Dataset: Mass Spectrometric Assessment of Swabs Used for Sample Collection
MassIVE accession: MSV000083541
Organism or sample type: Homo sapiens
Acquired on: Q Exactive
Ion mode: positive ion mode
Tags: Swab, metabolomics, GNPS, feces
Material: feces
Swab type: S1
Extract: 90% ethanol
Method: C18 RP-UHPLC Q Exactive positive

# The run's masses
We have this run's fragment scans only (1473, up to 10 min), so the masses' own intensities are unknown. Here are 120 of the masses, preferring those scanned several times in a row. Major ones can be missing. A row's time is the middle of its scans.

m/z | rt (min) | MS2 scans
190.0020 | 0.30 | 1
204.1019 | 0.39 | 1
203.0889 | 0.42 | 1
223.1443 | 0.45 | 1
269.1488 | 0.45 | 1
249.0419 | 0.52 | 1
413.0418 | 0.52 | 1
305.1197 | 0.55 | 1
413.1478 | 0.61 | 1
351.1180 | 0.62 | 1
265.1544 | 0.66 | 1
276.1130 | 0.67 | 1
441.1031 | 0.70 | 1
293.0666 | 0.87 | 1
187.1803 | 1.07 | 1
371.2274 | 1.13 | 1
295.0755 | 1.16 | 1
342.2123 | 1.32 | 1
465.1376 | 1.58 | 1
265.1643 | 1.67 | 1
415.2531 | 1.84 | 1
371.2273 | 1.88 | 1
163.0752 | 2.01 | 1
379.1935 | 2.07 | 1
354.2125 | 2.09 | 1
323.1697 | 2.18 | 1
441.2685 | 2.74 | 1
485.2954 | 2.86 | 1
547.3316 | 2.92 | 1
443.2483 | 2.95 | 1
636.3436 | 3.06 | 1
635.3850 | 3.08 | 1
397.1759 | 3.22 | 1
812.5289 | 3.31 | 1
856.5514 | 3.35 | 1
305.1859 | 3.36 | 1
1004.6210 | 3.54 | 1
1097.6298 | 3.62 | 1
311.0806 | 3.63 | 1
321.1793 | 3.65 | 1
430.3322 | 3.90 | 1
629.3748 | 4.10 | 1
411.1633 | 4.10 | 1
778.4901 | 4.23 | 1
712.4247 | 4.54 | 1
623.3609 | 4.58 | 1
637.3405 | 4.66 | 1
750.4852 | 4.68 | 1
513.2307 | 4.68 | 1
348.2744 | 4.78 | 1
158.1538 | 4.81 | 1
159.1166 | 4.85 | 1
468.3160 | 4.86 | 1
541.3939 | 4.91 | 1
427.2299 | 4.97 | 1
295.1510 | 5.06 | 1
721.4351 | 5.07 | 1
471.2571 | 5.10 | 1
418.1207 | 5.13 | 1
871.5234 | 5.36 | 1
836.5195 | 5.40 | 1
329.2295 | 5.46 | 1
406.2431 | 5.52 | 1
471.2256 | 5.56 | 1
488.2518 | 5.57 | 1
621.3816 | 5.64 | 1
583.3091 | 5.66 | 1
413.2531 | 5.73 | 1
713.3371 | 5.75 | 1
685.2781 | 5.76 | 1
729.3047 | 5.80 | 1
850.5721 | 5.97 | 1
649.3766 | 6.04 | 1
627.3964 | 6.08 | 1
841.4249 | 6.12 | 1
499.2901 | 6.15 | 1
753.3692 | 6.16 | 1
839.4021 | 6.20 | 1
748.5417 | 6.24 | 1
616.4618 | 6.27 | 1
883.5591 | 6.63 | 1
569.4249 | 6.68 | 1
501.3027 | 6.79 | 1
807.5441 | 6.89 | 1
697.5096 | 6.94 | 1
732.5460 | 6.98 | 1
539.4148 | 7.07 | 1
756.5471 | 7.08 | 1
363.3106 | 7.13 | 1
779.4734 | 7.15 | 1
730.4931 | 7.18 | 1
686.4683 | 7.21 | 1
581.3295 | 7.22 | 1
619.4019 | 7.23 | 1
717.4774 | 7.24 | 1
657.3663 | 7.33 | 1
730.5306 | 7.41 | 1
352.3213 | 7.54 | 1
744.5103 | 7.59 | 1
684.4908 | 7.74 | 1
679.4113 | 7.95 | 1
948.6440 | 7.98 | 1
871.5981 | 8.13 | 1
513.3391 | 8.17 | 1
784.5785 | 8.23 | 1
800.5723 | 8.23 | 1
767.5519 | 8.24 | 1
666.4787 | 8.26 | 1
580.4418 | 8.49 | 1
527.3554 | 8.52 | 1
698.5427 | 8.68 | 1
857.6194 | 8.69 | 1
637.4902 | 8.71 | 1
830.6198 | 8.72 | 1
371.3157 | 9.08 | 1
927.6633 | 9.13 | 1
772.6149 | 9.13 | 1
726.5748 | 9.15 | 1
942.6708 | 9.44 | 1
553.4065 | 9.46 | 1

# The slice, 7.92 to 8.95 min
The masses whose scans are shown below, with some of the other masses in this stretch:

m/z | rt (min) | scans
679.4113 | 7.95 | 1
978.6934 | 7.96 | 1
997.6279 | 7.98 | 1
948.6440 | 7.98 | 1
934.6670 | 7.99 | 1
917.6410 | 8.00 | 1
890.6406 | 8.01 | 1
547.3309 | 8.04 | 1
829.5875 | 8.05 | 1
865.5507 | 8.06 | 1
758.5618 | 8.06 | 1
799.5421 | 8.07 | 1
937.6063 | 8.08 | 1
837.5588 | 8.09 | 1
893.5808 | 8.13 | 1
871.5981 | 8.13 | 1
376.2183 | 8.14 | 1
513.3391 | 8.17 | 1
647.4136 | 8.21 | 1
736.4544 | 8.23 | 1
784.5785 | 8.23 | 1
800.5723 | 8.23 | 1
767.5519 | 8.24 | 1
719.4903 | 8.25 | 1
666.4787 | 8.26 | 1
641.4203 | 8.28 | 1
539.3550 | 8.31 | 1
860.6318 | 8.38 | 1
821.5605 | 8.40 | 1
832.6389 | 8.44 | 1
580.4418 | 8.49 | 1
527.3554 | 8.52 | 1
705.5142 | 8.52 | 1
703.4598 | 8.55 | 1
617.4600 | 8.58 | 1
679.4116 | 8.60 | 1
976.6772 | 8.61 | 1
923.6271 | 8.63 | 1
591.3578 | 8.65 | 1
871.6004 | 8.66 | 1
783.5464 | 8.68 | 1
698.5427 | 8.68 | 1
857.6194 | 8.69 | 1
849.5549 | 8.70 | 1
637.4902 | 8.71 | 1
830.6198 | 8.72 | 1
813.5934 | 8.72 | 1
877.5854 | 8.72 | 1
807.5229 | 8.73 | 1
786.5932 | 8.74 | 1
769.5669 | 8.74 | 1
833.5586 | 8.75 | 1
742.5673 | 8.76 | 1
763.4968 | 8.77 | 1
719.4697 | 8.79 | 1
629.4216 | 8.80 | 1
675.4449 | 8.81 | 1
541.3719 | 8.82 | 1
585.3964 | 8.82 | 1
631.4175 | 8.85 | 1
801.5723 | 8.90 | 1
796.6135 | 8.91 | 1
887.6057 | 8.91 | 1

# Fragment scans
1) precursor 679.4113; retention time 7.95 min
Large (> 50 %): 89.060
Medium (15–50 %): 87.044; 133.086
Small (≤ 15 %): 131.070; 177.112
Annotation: Ion formula C30H63O16+; adduct and structure open. (p = 0.98). Likely class: Organooxygen compounds.
Assigned peaks: 87.044 = C4H7O2+; 89.060 = C4H9O2+; 131.070 = C6H11O3+

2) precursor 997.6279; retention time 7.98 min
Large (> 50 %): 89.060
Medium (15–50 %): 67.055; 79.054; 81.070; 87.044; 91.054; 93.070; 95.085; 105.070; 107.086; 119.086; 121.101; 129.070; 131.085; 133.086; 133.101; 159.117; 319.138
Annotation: Fragments with one fitting formula: 159.117 C12H15+, 131.085 C10H11+, 129.070 C10H9+, 121.101 C9H13+, 119.086 C9H11+, 107.086 C8H11+, 105.070 C8H9+, 95.085 C7H11+, 93.070 C7H9+, 91.054 C7H7+, 89.060 C4H9O2+, 87.044 C4H7O2+, 81.070 C6H9+, 79.054 C6H7+, 67.055 C5H7+. Possible markers: 91.054 (benzyl or tropylium), 89.060 (polyethylene glycol unit).

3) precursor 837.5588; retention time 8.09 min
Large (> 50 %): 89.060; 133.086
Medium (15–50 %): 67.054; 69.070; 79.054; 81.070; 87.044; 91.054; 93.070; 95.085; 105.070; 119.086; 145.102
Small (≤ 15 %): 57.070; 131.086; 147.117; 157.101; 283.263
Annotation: Fragments with one fitting formula: 157.101 C12H13+, 147.117 C11H15+, 145.102 C11H13+, 131.086 C10H11+, 119.086 C9H11+, 105.070 C8H9+, 95.085 C7H11+, 93.070 C7H9+, 91.054 C7H7+, 89.060 C4H9O2+, 87.044 C4H7O2+, 81.070 C6H9+, 79.054 C6H7+, 69.070 C5H9+, 67.054 C5H7+, 57.070 C4H9+. Possible markers: 91.054 (benzyl or tropylium), 89.060 (polyethylene glycol unit).

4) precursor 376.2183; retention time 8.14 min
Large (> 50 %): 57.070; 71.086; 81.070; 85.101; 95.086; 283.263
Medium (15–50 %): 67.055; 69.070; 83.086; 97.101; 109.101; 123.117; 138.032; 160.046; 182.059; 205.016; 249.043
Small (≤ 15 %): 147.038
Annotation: Fragments with one fitting formula: 123.117 C9H15+, 109.101 C8H13+, 97.101 C7H13+, 95.086 C7H11+, 85.101 C6H13+, 83.086 C6H11+, 81.070 C6H9+, 71.086 C5H11+, 69.070 C5H9+, 67.055 C5H7+, 57.070 C4H9+.

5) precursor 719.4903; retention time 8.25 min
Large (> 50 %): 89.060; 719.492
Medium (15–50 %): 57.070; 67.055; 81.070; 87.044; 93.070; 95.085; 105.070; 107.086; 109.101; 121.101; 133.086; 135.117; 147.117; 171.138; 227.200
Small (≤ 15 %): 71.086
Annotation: Fragments with one fitting formula: 171.138 C10H19O2+, 147.117 C11H15+, 135.117 C10H15+, 121.101 C9H13+, 109.101 C8H13+, 107.086 C8H11+, 105.070 C8H9+, 95.085 C7H11+, 93.070 C7H9+, 89.060 C4H9O2+, 87.044 C4H7O2+, 81.070 C6H9+, 71.086 C5H11+, 67.055 C5H7+, 57.070 C4H9+. Possible markers: 89.060 (polyethylene glycol unit).

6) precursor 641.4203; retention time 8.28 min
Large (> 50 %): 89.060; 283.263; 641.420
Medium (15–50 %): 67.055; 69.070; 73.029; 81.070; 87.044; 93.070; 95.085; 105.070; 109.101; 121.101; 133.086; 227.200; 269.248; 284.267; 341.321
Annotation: Fragments with one fitting formula: 121.101 C9H13+, 109.101 C8H13+, 105.070 C8H9+, 95.085 C7H11+, 93.070 C7H9+, 89.060 C4H9O2+, 87.044 C4H7O2+, 81.070 C6H9+, 73.029 C3H5O2+, 69.070 C5H9+, 67.055 C5H7+. Possible markers: 89.060 (polyethylene glycol unit).

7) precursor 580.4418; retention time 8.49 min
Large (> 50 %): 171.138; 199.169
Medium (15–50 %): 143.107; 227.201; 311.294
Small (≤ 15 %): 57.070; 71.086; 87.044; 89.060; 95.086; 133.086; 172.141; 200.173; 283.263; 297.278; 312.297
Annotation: [M+NH4]+ of C30H58O9, probably CCCCCCCCCC(=O)OCCOCCOCCOCCOCCOCCOC(=O)CCCCCCC. (p = 0.73).
Ranked candidates for C30H58O9 [M+NH4]+: 0.73 CCCCCCCCCC(=O)OCCOCCOCCOCCOCCOCCOC(=O)CCCCCCC; 0.06 CCCCCCCCCC(=O)OCCOCCOCCOCCOCCOCCOC(=O)C(CC)CCCC; 0.21 none of these
Assigned peaks: 57.070 = C4H9+ from *CCCC; 71.086 = C5H11+ from *CCCCC; 89.060 = C4H9O2+; 143.107 = C8H15O2+ from *OC(=O)CCCCCCC; 171.138 = C10H19O2+; 199.169 = C12H23O2+ from *CCOC(=O)CCCCCCCCC; 227.201 = C14H27O2+; 311.294 = C20H39O2+

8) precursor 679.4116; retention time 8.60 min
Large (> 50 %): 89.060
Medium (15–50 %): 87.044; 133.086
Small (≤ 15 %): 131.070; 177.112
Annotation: Ion formula C30H63O16+; adduct and structure open. (p = 0.98). Likely class: Organooxygen compounds.
Assigned peaks: 87.044 = C4H7O2+; 89.060 = C4H9O2+; 131.070 = C6H11O3+

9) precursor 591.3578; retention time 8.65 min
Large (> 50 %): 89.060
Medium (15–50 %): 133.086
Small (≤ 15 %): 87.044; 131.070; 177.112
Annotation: [M+H]+ of HO-PEG13-OH (C26H54O14); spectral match. OCCOCCOCCOCCOCCOCCOCCOCCOCCOCCOCCOCCOCCO.
Assigned peaks: 87.044 = C4H7O2+; 89.060 = C4H9O2+ from *CCOCCO; 131.070 = C6H11O3+

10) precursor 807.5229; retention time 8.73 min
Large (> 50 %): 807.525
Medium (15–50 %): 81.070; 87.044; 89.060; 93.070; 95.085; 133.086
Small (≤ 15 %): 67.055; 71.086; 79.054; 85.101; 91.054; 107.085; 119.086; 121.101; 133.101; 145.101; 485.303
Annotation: Tentative composition C40H80KO13+. Another ion of the same compound would help confirm this. (p = 0.77).
Assigned peaks: 67.055 = C5H7+; 71.086 = C5H11+; 79.054 = C6H7+; 81.070 = C6H9+; 85.101 = C6H13+; 87.044 = C4H7O2+; 89.060 = C4H9O2+; 91.054 = C7H7+; 93.070 = C7H9+; 95.085 = C7H11+; 107.085 = C8H11+; 119.086 = C9H11+; 121.101 = C9H13+; 145.101 = C11H13+; 807.525 = C40H80KO13+ (precursor)

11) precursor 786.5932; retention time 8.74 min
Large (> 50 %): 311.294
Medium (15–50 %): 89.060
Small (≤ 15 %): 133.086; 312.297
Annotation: [M+NH4]+ of C40H80O13; a weak lead is CCCCCCCCCCCCCCCCCC(=O)OCCOCCOCCOCCOCCOCCOCCOCCOCCOCCOCCO or something close to it. (p = 0.68). Likely class: Fatty Acyls.
Assigned peaks: 89.060 = C4H9O2+; 311.294 = C20H39O2+

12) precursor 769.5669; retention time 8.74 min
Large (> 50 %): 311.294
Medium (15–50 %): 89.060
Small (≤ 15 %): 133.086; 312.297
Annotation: Appears at about the same time as scan 11, and together they fit one molecule, C40H80O13, as [M+NH4]+ there and [M+H]+ here. [M+H]+ of C40H80O13; a weak lead is CCCCCCCCCCCCCCCCCC(=O)OCCOCCOCCOCCOCCOCCOCCOCCOCCOCCOCCO or something close to it. (p = 0.67).
Assigned peaks: 89.060 = C4H9O2+; 311.294 = C20H39O2+

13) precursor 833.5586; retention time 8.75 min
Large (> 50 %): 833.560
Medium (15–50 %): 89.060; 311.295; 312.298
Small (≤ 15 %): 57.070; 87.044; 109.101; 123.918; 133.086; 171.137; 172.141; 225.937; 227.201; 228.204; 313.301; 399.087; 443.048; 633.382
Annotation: [M+Na]+ of C42H82O14; a weak lead is CCCCCCCCCCCC(=O)OCCOCCOCCOCCOCCOCCOCCOCCOCCOCCOCCOC(=O)CCCCCCC or something close to it. Another ion of the same compound would help confirm this. (p = 0.64).
Assigned peaks: 57.070 = C4H9+; 87.044 = C4H7O2+; 89.060 = C4H9O2+; 109.101 = C8H13+; 171.137 = C10H19O2+; 227.201 = C14H27O2+; 311.295 = C20H39O2+; 633.382 = C30H58NaO12+; 833.560 = C42H82NaO14+ (precursor)

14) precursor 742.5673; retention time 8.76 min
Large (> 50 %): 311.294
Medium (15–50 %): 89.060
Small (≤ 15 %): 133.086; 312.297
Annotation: [M+NH4]+ of C38H76O12; a weak lead is CCCCCCCCCCCCCCCCCC(=O)OCCOCCOCCOCCOCCOCCOCCOCCOCCOCCO or something close to it. (p = 0.69). Likely class: Fatty Acyls.
Assigned peaks: 89.060 = C4H9O2+; 311.294 = C20H39O2+

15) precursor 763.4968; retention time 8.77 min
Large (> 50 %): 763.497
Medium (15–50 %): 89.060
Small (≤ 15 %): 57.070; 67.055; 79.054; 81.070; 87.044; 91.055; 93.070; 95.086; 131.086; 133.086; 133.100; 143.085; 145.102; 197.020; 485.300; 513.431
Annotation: Appears at about the same time as scan 14, and the two masses fit one molecule, C38H76O12, as [M+NH4]+ there and [M+K]+ here. From this scan alone: Fragments with one fitting formula: 145.102 C11H13+, 131.086 C10H11+, 95.086 C7H11+, 93.070 C7H9+, 91.055 C7H7+, 89.060 C4H9O2+, 87.044 C4H7O2+, 81.070 C6H9+, 79.054 C6H7+, 67.055 C5H7+, 57.070 C4H9+. Possible markers: 91.055 (benzyl or tropylium), 89.060 (polyethylene glycol unit).

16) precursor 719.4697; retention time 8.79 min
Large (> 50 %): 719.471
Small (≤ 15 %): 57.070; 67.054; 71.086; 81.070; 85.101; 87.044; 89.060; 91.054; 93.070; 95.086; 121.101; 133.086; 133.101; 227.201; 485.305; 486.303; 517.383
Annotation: Fragments with one fitting formula: 121.101 C9H13+, 95.086 C7H11+, 93.070 C7H9+, 91.054 C7H7+, 89.060 C4H9O2+, 87.044 C4H7O2+, 85.101 C6H13+, 81.070 C6H9+, 71.086 C5H11+, 67.054 C5H7+, 57.070 C4H9+. Possible markers: 89.060 (polyethylene glycol unit).

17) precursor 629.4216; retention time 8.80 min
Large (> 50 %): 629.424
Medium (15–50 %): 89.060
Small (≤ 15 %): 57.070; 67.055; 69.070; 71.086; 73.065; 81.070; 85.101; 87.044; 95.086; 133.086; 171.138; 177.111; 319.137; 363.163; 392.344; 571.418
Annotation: C32H62NaO10+; most likely C32H62O10 as [M+Na]+. No structure assigned. (p = 0.88). Likely class: Carboxylic acids and derivatives. This scan alone may not settle the call.
Ranked candidates for C32H62O10 [M+Na]+: 0.41 CCCCCCCCCCCCCCCCCC(=O)OCCOCCOCCOCCOCCOCCOCC(=O)O; 0.59 none of these
Assigned peaks: 57.070 = C4H9+; 67.055 = C5H7+; 69.070 = C5H9+; 71.086 = C5H11+; 73.065 = C4H9O+; 81.070 = C6H9+; 85.101 = C6H13+; 87.044 = C4H7O2+; 89.060 = C4H9O2+; 95.086 = C7H11+; 171.138 = C10H19O2+; 319.137 = C12H24NaO8+; 363.163 = C14H28NaO9+; 571.418 = C30H60NaO8+ (C2H2O2 lost); 629.424 = C32H62NaO10+ (precursor)

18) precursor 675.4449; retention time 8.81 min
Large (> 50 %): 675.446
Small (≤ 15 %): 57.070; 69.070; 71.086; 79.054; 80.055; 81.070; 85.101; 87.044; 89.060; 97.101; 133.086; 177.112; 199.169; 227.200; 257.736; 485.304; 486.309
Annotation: Fragments with one fitting formula: 97.101 C7H13+, 89.060 C4H9O2+, 87.044 C4H7O2+, 85.101 C6H13+, 81.070 C6H9+, 79.054 C6H7+, 71.086 C5H11+, 69.070 C5H9+, 57.070 C4H9+. Possible markers: 89.060 (polyethylene glycol unit).

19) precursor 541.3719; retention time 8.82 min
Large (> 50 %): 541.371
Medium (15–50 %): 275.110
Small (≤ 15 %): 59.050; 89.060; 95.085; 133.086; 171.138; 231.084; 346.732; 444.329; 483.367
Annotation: Likely CCCCCCCCCCCCCCCCCC(=O)OCCOCCOCCOCCOCC(=O)O or a close isomer (C28H54O8, [M+Na]+). (p = 0.73). Likely class: Carboxylic acids and derivatives.
Assigned peaks: 95.085 = C7H11+; 171.138 = C10H19O2+; 231.084 = C8H16NaO6+; 275.110 = C10H20NaO7+; 541.371 = C28H54NaO8+ (precursor)

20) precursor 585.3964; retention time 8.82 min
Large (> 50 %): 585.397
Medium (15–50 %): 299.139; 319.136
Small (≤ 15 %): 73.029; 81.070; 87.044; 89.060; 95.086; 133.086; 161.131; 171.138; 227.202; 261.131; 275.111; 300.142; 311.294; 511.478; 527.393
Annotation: Ion formula C30H58NaO9+; adduct and structure open. (p = 0.99).
Assigned peaks: 73.029 = C3H5O2+; 81.070 = C6H9+; 87.044 = C4H7O2+; 89.060 = C4H9O2+; 95.086 = C7H11+; 171.138 = C10H19O2+; 261.131 = C10H22NaO6+; 275.111 = C10H20NaO7+; 311.294 = C20H39O2+; 319.136 = C12H24NaO8+; 585.397 = C30H58NaO9+ (precursor)

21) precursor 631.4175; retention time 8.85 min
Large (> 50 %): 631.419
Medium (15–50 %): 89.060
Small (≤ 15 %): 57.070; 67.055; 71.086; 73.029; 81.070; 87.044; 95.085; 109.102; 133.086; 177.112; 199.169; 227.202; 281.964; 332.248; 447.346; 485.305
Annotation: C32H64KO9+; most likely C32H64O9 as [M+K]+. No structure assigned. Another ion of the same compound would help confirm this. (p = 0.72).
Assigned peaks: 57.070 = C4H9+; 67.055 = C5H7+; 71.086 = C5H11+; 73.029 = C3H5O2+; 81.070 = C6H9+; 87.044 = C4H7O2+; 95.085 = C7H11+; 109.102 = C8H13+; 199.169 = C12H23O2+; 631.419 = C32H64KO9+ (precursor)

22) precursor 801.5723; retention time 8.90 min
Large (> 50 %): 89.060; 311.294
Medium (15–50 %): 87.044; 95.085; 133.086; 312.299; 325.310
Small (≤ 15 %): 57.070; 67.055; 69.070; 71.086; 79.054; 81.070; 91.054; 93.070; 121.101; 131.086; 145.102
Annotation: Fragments with one fitting formula: 145.102 C11H13+, 131.086 C10H11+, 121.101 C9H13+, 95.085 C7H11+, 93.070 C7H9+, 91.054 C7H7+, 89.060 C4H9O2+, 87.044 C4H7O2+, 81.070 C6H9+, 79.054 C6H7+, 71.086 C5H11+, 69.070 C5H9+, 67.055 C5H7+, 57.070 C4H9+. Possible markers: 89.060 (polyethylene glycol unit).

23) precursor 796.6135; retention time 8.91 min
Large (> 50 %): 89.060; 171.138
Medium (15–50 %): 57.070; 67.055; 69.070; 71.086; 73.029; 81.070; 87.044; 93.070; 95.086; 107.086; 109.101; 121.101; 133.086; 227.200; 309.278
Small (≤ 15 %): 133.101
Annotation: Fragments with one fitting formula: 171.138 C10H19O2+, 121.101 C9H13+, 109.101 C8H13+, 107.086 C8H11+, 95.086 C7H11+, 93.070 C7H9+, 89.060 C4H9O2+, 87.044 C4H7O2+, 81.070 C6H9+, 73.029 C3H5O2+, 71.086 C5H11+, 69.070 C5H9+, 67.055 C5H7+, 57.070 C4H9+. Possible markers: 89.060 (polyethylene glycol unit).

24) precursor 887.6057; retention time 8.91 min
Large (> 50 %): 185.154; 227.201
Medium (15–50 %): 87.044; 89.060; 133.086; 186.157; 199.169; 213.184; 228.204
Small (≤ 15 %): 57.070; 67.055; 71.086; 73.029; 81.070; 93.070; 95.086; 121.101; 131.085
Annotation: Fragments with one fitting formula: 131.085 C10H11+, 121.101 C9H13+, 95.086 C7H11+, 93.070 C7H9+, 89.060 C4H9O2+, 87.044 C4H7O2+, 81.070 C6H9+, 73.029 C3H5O2+, 71.086 C5H11+, 67.055 C5H7+, 57.070 C4H9+. Possible markers: 89.060 (polyethylene glycol unit).

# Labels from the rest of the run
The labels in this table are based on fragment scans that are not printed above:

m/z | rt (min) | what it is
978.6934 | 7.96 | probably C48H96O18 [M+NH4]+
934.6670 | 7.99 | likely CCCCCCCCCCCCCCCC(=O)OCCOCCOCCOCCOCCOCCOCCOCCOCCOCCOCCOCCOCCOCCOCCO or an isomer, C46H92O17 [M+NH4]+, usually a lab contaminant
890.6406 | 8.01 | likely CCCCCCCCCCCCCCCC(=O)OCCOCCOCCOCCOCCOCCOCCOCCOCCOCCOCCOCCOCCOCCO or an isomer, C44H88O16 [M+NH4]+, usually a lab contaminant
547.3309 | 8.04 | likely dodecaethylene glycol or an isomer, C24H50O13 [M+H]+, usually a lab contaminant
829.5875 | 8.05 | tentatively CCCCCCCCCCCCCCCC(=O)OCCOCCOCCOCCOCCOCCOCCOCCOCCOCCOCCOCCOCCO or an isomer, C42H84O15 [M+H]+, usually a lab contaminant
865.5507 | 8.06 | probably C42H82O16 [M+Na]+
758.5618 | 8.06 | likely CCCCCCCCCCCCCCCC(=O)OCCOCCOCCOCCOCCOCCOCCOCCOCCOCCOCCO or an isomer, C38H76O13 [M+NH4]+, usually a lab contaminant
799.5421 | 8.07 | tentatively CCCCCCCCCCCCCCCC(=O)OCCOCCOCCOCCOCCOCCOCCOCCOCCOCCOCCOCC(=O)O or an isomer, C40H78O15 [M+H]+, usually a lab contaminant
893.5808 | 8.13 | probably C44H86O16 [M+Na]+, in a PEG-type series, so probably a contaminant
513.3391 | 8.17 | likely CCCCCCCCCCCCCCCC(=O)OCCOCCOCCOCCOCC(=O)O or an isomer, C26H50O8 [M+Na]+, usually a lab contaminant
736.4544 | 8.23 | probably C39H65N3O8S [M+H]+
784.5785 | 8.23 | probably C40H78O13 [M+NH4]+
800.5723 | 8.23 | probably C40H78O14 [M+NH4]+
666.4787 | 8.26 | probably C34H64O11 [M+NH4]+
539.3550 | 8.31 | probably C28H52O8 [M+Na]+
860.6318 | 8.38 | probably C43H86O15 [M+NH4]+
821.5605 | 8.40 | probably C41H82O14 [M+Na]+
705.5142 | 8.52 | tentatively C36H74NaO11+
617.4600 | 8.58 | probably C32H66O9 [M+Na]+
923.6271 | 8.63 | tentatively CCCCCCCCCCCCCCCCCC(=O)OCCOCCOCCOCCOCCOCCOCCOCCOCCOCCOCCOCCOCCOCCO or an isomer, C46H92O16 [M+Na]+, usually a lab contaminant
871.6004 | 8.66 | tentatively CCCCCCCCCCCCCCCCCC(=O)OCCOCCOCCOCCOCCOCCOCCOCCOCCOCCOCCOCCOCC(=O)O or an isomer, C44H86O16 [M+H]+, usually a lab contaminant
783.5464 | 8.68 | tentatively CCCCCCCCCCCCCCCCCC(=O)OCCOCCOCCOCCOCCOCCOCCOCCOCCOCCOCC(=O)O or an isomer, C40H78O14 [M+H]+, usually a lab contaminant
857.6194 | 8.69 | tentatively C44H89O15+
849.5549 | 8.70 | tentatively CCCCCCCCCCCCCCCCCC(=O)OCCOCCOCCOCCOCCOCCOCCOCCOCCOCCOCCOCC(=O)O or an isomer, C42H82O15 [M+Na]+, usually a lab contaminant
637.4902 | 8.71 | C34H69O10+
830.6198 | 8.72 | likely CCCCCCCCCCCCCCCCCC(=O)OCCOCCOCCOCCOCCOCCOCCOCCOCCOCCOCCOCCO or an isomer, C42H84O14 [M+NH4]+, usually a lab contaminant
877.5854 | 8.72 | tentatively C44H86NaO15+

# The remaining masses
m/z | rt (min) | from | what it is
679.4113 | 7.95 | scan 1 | C30H63O16+
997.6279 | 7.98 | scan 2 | unknown
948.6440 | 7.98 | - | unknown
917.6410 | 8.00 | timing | probably [M+H]+ of the molecule that gives 934.6670 (C46H92O17), usually a lab contaminant
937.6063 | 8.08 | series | likely an ethoxylated polymer, in a series with steps of C2H4O
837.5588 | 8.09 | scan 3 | unknown
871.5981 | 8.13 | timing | probably [M+H]+ of the molecule that gives 893.5808 (C44H86O16), in a PEG-type series, so probably a contaminant
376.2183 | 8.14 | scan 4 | unknown
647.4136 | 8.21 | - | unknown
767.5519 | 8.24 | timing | probably [M+H]+ of the molecule that gives 784.5785 (C40H78O13)
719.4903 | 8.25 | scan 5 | unknown
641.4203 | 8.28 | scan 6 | unknown
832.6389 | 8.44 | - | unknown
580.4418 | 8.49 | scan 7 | likely CCCCCCCCCC(=O)OCCOCCOCCOCCOCCOCCOC(=O)CCCCCCC, C30H58O9 [M+NH4]+, usually a lab contaminant
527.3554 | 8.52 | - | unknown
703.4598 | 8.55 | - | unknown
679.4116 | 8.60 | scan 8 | C30H63O16+
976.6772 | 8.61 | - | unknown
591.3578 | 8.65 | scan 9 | putatively HO-PEG13-OH, C26H54O14 [M+H]+, usually a lab contaminant
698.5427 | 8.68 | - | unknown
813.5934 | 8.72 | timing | probably [M+H]+ of the molecule that gives 830.6198 (C42H84O14), usually a lab contaminant
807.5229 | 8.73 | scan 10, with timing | probably [M+K]+ of the molecule that gives 769.5669 (C40H80O13), usually a lab contaminant
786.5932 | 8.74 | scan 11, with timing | probably [M+NH4]+ of the molecule that gives 769.5669 (C40H80O13), usually a lab contaminant
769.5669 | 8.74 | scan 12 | tentatively CCCCCCCCCCCCCCCCCC(=O)OCCOCCOCCOCCOCCOCCOCCOCCOCCOCCOCCO or an isomer, C40H80O13 [M+H]+, usually a lab contaminant
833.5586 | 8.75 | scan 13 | tentatively CCCCCCCCCCCC(=O)OCCOCCOCCOCCOCCOCCOCCOCCOCCOCCOCCOC(=O)CCCCCCC or an isomer, C42H82O14 [M+Na]+, usually a lab contaminant
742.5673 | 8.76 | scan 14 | tentatively CCCCCCCCCCCCCCCCCC(=O)OCCOCCOCCOCCOCCOCCOCCOCCOCCOCCO or an isomer, C38H76O12 [M+NH4]+, usually a lab contaminant
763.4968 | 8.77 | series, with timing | probably [M+K]+ of the molecule that gives 742.5673 (C38H76O12), usually a lab contaminant
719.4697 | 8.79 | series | likely an ethoxylated polymer, in a series with steps of C2H4O
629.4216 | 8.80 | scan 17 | probably C32H62O10 [M+Na]+
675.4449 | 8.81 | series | likely an ethoxylated polymer, in a series with steps of C2H4O
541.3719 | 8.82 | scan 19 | likely CCCCCCCCCCCCCCCCCC(=O)OCCOCCOCCOCCOCC(=O)O or an isomer, C28H54O8 [M+Na]+, usually a lab contaminant
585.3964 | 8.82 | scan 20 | C30H58NaO9+
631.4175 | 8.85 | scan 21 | probably C32H64O9 [M+K]+, in a PEG-type series, so probably a contaminant
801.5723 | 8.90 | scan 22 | unknown
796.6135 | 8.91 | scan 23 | unknown
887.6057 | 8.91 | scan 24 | unknown

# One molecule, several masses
- At 7.99 min, 2 masses probably come from one molecule, likely CCCCCCCCCCCCCCCC(=O)OCCOCCOCCOCCOCCOCCOCCOCCOCCOCCOCCOCCOCCOCCOCCO or an isomer (C46H92O17), usually a lab contaminant: 934.6670 [M+NH4]+ and 917.6410 [M+H]+.
- At 8.13 min, 2 masses probably come from one molecule, C44H86O16, in a PEG-type series, so probably a contaminant: 893.5808 [M+Na]+ and 871.5981 [M+H]+.
- At 8.23 min, 2 masses probably come from one molecule, C40H78O13: 784.5785 [M+NH4]+ and 767.5519 [M+H]+.
- At 8.72 min, 2 masses probably come from one molecule, likely CCCCCCCCCCCCCCCCCC(=O)OCCOCCOCCOCCOCCOCCOCCOCCOCCOCCOCCOCCO or an isomer (C42H84O14), usually a lab contaminant: 830.6198 [M+NH4]+ and 813.5934 [M+H]+.
- At 8.74 min, 3 masses probably come from one molecule, tentatively CCCCCCCCCCCCCCCCCC(=O)OCCOCCOCCOCCOCCOCCOCCOCCOCCOCCOCCO or an isomer (C40H80O13), usually a lab contaminant: 769.5669 [M+H]+, 786.5932 [M+NH4]+ and 807.5229 [M+K]+.
- At 8.76 min, 2 masses probably come from one molecule, tentatively CCCCCCCCCCCCCCCCCC(=O)OCCOCCOCCOCCOCCOCCOCCOCCOCCOCCO or an isomer (C38H76O12), usually a lab contaminant: 742.5673 [M+NH4]+ and 763.4968 [M+K]+.